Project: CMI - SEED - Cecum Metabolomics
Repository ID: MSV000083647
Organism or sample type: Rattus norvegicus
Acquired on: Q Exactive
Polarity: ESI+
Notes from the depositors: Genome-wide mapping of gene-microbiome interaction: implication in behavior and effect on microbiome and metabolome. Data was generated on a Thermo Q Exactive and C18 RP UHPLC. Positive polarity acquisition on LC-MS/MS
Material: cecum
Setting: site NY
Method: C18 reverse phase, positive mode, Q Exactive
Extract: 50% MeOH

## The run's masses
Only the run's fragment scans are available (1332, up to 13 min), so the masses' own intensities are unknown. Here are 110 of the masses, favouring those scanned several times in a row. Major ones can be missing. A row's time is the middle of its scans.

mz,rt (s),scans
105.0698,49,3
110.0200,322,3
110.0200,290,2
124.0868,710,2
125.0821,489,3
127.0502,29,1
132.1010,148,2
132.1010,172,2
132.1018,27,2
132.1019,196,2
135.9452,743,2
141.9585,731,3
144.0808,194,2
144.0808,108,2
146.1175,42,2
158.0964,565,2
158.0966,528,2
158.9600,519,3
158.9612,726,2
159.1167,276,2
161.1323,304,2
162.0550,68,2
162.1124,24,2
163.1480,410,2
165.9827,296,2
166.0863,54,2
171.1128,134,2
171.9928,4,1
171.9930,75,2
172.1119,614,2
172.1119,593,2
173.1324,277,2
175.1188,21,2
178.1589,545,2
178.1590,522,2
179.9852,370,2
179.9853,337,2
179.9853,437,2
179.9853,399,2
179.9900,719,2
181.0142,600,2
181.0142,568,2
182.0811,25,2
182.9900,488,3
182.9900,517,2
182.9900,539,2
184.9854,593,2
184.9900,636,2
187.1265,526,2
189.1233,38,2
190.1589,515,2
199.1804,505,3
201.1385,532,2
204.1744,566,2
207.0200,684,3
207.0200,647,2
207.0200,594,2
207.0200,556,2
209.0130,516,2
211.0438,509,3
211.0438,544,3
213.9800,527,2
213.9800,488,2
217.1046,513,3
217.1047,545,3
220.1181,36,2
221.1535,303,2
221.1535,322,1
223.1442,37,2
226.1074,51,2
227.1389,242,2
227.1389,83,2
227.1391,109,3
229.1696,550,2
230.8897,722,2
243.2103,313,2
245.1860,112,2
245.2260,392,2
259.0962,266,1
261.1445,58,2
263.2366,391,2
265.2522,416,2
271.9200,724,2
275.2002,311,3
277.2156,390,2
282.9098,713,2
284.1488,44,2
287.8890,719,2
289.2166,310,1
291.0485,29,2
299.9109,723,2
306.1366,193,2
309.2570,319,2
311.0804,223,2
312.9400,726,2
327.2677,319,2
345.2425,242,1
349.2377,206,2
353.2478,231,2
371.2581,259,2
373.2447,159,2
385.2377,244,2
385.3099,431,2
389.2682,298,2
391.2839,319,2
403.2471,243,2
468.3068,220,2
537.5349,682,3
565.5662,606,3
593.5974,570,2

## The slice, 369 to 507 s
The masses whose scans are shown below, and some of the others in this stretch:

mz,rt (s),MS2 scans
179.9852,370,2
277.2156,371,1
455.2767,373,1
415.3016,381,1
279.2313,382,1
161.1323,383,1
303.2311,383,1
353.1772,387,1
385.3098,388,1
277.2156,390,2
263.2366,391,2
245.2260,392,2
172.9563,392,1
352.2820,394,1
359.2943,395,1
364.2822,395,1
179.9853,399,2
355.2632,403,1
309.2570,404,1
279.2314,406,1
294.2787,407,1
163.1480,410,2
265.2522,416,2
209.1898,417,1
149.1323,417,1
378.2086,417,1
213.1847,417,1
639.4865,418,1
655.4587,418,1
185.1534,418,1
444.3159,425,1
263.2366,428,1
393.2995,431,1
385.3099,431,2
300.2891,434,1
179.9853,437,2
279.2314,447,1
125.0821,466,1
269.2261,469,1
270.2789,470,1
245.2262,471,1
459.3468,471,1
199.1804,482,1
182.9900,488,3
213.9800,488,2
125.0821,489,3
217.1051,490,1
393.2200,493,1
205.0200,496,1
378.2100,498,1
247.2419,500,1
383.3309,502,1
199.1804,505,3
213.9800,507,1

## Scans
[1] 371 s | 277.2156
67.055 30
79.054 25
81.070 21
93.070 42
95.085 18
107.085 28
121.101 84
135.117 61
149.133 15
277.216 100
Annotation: Ion formula C18H29O2+; adduct and structure open. Estimated probability 1.00.
Peaks:
- 67.055 C5H7+
- 79.054 C6H7+
- 81.070 C6H9+
- 93.070 C7H9+
- 95.085 C7H11+
- 107.085 C8H11+
- 121.101 C9H13+
- 135.117 C10H15+
- 149.133 C11H17+
- 277.216 C18H29O2+ (precursor)

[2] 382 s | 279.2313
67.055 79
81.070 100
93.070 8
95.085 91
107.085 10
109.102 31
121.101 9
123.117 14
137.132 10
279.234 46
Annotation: Ion formula C18H31O2+; adduct and structure open. Estimated probability 1.00. Likely class: Fatty Acyls.
Peaks:
- 67.055 C5H7+
- 81.070 C6H9+
- 93.070 C7H9+
- 95.085 C7H11+
- 107.085 C8H11+
- 109.102 C8H13+
- 121.101 C9H13+
- 123.117 C9H15+
- 137.132 C10H17+
- 279.234 C18H31O2+ (precursor)

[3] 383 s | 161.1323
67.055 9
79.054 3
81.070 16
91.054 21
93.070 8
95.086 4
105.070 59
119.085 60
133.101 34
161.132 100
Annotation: Ion formula C12H17+; adduct and structure open. Estimated probability 0.99.
Peaks:
- 67.055 C5H7+ (C7H10 lost)
- 79.054 C6H7+ (C6H10 lost)
- 81.070 C6H9+ (C6H8 lost)
- 91.054 C7H7+ (C5H10 lost)
- 93.070 C7H9+ (C5H8 lost)
- 95.086 C7H11+ (C5H6 lost)
- 105.070 C8H9+ (C4H8 lost)
- 119.085 C9H11+ (C3H6 lost)
- 133.101 C10H13+ (C2H4 lost)
- 161.132 C12H17+ (precursor)

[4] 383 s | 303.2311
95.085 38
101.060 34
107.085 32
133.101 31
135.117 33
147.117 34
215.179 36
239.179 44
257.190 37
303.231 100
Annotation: Ion formula C20H31O2+; adduct and structure open. Estimated probability 0.99.
Peaks:
- 95.085 C7H11+
- 101.060 C5H9O2+
- 107.085 C8H11+
- 133.101 C10H13+
- 135.117 C10H15+
- 147.117 C11H15+
- 215.179 C16H23+ (C4H8O2 lost)
- 239.179 C18H23+
- 257.190 C18H25O+ (C2H6O lost)
- 303.231 C20H31O2+ (precursor)

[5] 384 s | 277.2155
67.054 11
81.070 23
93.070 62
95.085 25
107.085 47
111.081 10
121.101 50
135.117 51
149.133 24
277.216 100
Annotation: Ion formula C18H29O2+; adduct and structure open. Estimated probability 1.00. Likely class: Fatty Acyls.
Peaks:
- 67.054 C5H7+
- 81.070 C6H9+
- 93.070 C7H9+
- 95.085 C7H11+
- 107.085 C8H11+
- 111.081 C7H11O+
- 121.101 C9H13+
- 135.117 C10H15+
- 149.133 C11H17+
- 277.216 C18H29O2+ (precursor)

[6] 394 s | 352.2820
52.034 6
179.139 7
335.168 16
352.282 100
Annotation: Ion formula C19H39NNaO3+; adduct and structure open. Another ion of the same compound would help confirm this.

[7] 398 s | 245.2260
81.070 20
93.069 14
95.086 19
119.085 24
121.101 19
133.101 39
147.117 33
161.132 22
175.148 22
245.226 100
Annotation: Ion formula C18H29+; adduct and structure open. Estimated probability 1.00.
Peaks:
- 81.070 C6H9+
- 93.069 C7H9+
- 95.086 C7H11+
- 119.085 C9H11+
- 121.101 C9H13+
- 133.101 C10H13+
- 147.117 C11H15+ (C7H14 lost)
- 161.132 C12H17+ (C6H12 lost)
- 175.148 C13H19+ (C5H10 lost)
- 245.226 C18H29+ (precursor)

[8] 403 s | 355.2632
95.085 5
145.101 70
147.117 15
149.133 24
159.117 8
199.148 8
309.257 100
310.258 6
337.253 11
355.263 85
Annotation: Ion formula C24H35O2+; adduct and structure open. Estimated probability 1.00.
Peaks:
- 95.085 C7H11+
- 145.101 C11H13+
- 147.117 C11H15+
- 149.133 C11H17+
- 159.117 C12H15+
- 199.148 C15H19+
- 309.257 C23H33+ (CH2O2 lost)
- 337.253 C24H33O+ (H2O lost)
- 355.263 C24H35O2+ (precursor)

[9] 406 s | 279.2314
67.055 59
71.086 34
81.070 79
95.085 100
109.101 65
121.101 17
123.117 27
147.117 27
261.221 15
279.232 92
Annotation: Ion formula C18H31O2+; adduct and structure open. Estimated probability 1.00.
Peaks:
- 67.055 C5H7+
- 71.086 C5H11+
- 81.070 C6H9+
- 95.085 C7H11+
- 109.101 C8H13+
- 121.101 C9H13+
- 123.117 C9H15+
- 147.117 C11H15+
- 261.221 C18H29O+ (H2O lost)
- 279.232 C18H31O2+ (precursor)

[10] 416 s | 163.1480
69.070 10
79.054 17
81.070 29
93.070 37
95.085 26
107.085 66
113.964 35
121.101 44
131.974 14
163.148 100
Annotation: Ion formula C12H19+; adduct and structure open. May be an in-source fragment. Estimated probability 0.99.
Peaks:
- 69.070 C5H9+ (C7H10 lost)
- 79.054 C6H7+ (C6H12 lost)
- 81.070 C6H9+ (C6H10 lost)
- 93.070 C7H9+ (C5H10 lost)
- 95.085 C7H11+ (C5H8 lost)
- 107.085 C8H11+ (C4H8 lost)
- 121.101 C9H13+ (C3H6 lost)
- 163.148 C12H19+ (precursor)

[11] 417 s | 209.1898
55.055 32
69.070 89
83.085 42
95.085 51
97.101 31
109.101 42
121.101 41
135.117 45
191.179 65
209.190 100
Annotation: Ion formula C14H25O+; adduct and structure open. Estimated probability 1.00.
Peaks:
- 55.055 C4H7+
- 69.070 C5H9+
- 83.085 C6H11+
- 95.085 C7H11+
- 97.101 C7H13+
- 109.101 C8H13+
- 121.101 C9H13+ (C5H12O lost)
- 135.117 C10H15+ (C4H10O lost)
- 191.179 C14H23+ (H2O lost)
- 209.190 C14H25O+ (precursor)

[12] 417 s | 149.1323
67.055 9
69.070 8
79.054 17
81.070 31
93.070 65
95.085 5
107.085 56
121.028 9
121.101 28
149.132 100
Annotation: Ion formula C11H17+; adduct and structure open. May be an in-source fragment. Estimated probability 1.00.
Peaks:
- 67.055 C5H7+ (C6H10 lost)
- 69.070 C5H9+ (C6H8 lost)
- 79.054 C6H7+ (C5H10 lost)
- 81.070 C6H9+ (C5H8 lost)
- 93.070 C7H9+ (C4H8 lost)
- 95.085 C7H11+ (C4H6 lost)
- 107.085 C8H11+ (C3H6 lost)
- 121.101 C9H13+ (C2H4 lost)
- 149.132 C11H17+ (precursor)

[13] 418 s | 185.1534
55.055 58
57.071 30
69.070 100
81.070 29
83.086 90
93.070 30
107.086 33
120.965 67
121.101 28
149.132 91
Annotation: Tentatively delta-Undecalactone, CCCCCCC1CCCC(=O)O1 or a related isomer (C11H20O2, [M+H]+). Estimated probability 0.65.
Peaks:
- 55.055 C4H7+
- 57.071 C4H9+
- 69.070 C5H9+
- 81.070 C6H9+
- 83.086 C6H11+
- 93.070 C7H9+
- 107.086 C8H11+
- 121.101 C9H13+
- 149.132 C11H17+ (2 H2O lost)
Chance of each structure:
- delta-Undecalactone, CCCCCCC1CCCC(=O)O1 as [M+H]+ (12%)
- 11-hydroxyundecanoic acid, O=C(O)CCCCCCCCCCO as [M+H-H2O]+ (7%)
- none of these (81%)

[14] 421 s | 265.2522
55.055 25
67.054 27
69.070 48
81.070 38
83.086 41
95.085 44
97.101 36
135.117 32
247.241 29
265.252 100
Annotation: [M+H-H2O]+ of FA 18:1, C18H34O2; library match, given at the level the spectrum supports.
Peaks:
- 55.055 C4H7+
- 67.054 C5H7+
- 69.070 C5H9+
- 81.070 C6H9+
- 83.086 C6H11+
- 95.085 C7H11+
- 97.101 C7H13+
- 135.117 C10H15+
- 265.252 C18H33O+ (precursor)

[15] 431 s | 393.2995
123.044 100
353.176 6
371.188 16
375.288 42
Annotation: Likely formula C24H40O4 ([M+H]+, ion C24H41O4+). Estimated probability 0.95.
Peaks:
- 123.044 C7H7O2+
- 375.288 C24H39O3+ (H2O lost)
Chance of each structure for C24H40O4 [M+H]+:
- O=C(O)CCCCCCCCCCCCCCCCCc1cc(O)cc(O)c1 (in silico) (7%)
- Dihydromerulinic acid A, CCCCCCCCCCCCCCCCCc1cc(O)cc(O)c1C(=O)O (6%)
- 18-(2,6-dihydroxyphenyl)octadecanoic acid, O=C(O)CCCCCCCCCCCCCCCCCc1c(O)cccc1O (3%)
- none of these (84%)

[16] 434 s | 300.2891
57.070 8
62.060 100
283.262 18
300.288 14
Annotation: Neutral formula C18H37NO2 ([M+H]+); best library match Palmitoylethanolamide, SMILES C(O)CNC(=O)CCCCCCCCCCCCCCC. Lipid shorthand: NAE 16:0. Chain isomers are possible.
Peaks:
- 57.070 C4H9+
- 62.060 C2H8NO+
- 300.288 C18H38NO2+ (precursor)

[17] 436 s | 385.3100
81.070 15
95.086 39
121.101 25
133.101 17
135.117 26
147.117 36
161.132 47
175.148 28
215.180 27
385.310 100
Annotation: Ion formula C26H41O2+; adduct and structure open. Estimated probability 1.00. Likely class: Steroids and steroid derivatives.
Peaks:
- 81.070 C6H9+
- 95.086 C7H11+
- 121.101 C9H13+
- 133.101 C10H13+
- 135.117 C10H15+
- 147.117 C11H15+
- 161.132 C12H17+
- 175.148 C13H19+
- 385.310 C26H41O2+ (precursor)

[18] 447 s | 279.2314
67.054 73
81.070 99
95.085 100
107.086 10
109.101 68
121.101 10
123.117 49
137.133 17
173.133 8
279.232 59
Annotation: Ion formula C18H31O2+; adduct and structure open. Estimated probability 1.00.
Peaks:
- 67.054 C5H7+
- 81.070 C6H9+
- 95.085 C7H11+
- 107.086 C8H11+
- 109.101 C8H13+
- 121.101 C9H13+
- 123.117 C9H15+
- 137.133 C10H17+
- 279.232 C18H31O2+ (precursor)

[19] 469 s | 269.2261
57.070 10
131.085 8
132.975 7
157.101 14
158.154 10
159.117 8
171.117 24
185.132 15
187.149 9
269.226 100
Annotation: Ion formula C20H29+; adduct and structure open. Estimated probability 1.00.
Peaks:
- 57.070 C4H9+
- 131.085 C10H11+
- 157.101 C12H13+
- 159.117 C12H15+
- 171.117 C13H15+ (C7H14 lost)
- 185.132 C14H17+ (C6H12 lost)
- 187.149 C14H19+ (C6H10 lost)
- 269.226 C20H29+ (precursor)

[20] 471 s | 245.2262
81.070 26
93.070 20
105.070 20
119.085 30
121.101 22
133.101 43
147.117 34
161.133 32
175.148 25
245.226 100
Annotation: Ion formula C18H29+; adduct and structure open. Estimated probability 1.00.
Peaks:
- 81.070 C6H9+
- 93.070 C7H9+
- 105.070 C8H9+
- 119.085 C9H11+
- 121.101 C9H13+
- 133.101 C10H13+
- 147.117 C11H15+ (C7H14 lost)
- 161.133 C12H17+ (C6H12 lost)
- 175.148 C13H19+ (C5H10 lost)
- 245.226 C18H29+ (precursor)

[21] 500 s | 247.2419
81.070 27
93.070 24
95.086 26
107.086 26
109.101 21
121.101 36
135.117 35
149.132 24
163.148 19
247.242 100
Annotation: Ion formula C18H31+; adduct and structure open. Estimated probability 1.00.
Peaks:
- 81.070 C6H9+
- 93.070 C7H9+
- 95.086 C7H11+
- 107.086 C8H11+
- 109.101 C8H13+
- 121.101 C9H13+
- 135.117 C10H15+
- 149.132 C11H17+ (C7H14 lost)
- 163.148 C12H19+ (C6H12 lost)
- 247.242 C18H31+ (precursor)

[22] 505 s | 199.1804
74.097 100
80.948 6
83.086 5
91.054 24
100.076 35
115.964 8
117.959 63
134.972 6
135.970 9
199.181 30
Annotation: Likely formula C11H22N2O ([M+H]+, ion C11H23N2O+). Estimated probability 0.94.
Peaks:
- 74.097 C4H12N+
- 83.086 C6H11+
- 91.054 C7H7+
- 100.076 C5H10NO+ (C6H13N lost)
- 199.181 C11H23N2O+ (precursor)
Chance of each structure for C11H22N2O [M+H]+:
- 3-cyclohexyl-1,1-diethylurea, CCN(CC)C(=O)NC1CCCCC1 (38%)
- none of these (62%)

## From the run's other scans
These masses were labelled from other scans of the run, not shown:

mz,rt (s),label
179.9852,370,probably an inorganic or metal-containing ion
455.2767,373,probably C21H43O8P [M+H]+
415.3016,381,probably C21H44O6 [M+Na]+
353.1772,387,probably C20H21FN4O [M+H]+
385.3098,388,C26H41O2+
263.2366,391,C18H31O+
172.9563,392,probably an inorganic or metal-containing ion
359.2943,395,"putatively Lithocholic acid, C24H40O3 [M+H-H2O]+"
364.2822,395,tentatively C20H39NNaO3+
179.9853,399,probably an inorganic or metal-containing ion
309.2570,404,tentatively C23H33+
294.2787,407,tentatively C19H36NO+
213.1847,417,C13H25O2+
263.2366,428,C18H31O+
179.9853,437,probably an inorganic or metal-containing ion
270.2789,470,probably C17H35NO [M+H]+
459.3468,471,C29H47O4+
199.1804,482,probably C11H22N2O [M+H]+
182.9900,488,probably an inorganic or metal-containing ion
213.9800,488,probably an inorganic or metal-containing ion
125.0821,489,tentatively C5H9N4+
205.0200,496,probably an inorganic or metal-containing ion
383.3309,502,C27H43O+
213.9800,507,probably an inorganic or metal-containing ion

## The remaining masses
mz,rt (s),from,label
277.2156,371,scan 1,C18H29O2+
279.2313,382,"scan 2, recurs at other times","C18H31O2+ (perhaps background, or a peak's tail)"
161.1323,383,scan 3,C12H17+
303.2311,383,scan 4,C20H31O2+
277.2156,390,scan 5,C18H29O2+
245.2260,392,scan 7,C18H29+
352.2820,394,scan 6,probably C19H39NNaO3+
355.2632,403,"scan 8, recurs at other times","C24H35O2+ (perhaps background, or a peak's tail)"
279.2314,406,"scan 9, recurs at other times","C18H31O2+ (perhaps background, or a peak's tail)"
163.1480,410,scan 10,C12H19+
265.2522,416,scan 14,"putatively FA 18:1, C18H34O2 [M+H-H2O]+"
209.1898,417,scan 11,C14H25O+
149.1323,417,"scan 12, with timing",probably [M+H-2H2O]+ of the molecule that gives 185.1534 (tentatively delta-Undecalactone or an isomer)
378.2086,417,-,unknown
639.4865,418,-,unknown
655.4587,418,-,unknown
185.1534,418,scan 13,"tentatively delta-Undecalactone or an isomer, C11H20O2 [M+H]+"
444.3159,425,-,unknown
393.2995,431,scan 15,probably C24H40O4 [M+H]+
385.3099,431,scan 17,C26H41O2+
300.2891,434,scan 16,"putatively Palmitoylethanolamide or an isomer, C18H37NO2 [M+H]+"
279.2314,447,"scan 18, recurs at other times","C18H31O2+ (perhaps background, or a peak's tail)"
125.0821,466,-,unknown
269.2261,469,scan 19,C20H29+
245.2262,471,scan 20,C18H29+
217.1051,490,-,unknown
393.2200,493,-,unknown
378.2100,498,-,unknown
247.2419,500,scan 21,C18H31+
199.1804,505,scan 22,probably C11H22N2O [M+H]+

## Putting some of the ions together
- At 418 s, 2 masses probably come from one molecule, tentatively delta-Undecalactone or an isomer (C11H20O2): 185.1534 [M+H]+ and 149.1323 [M+H-2H2O]+.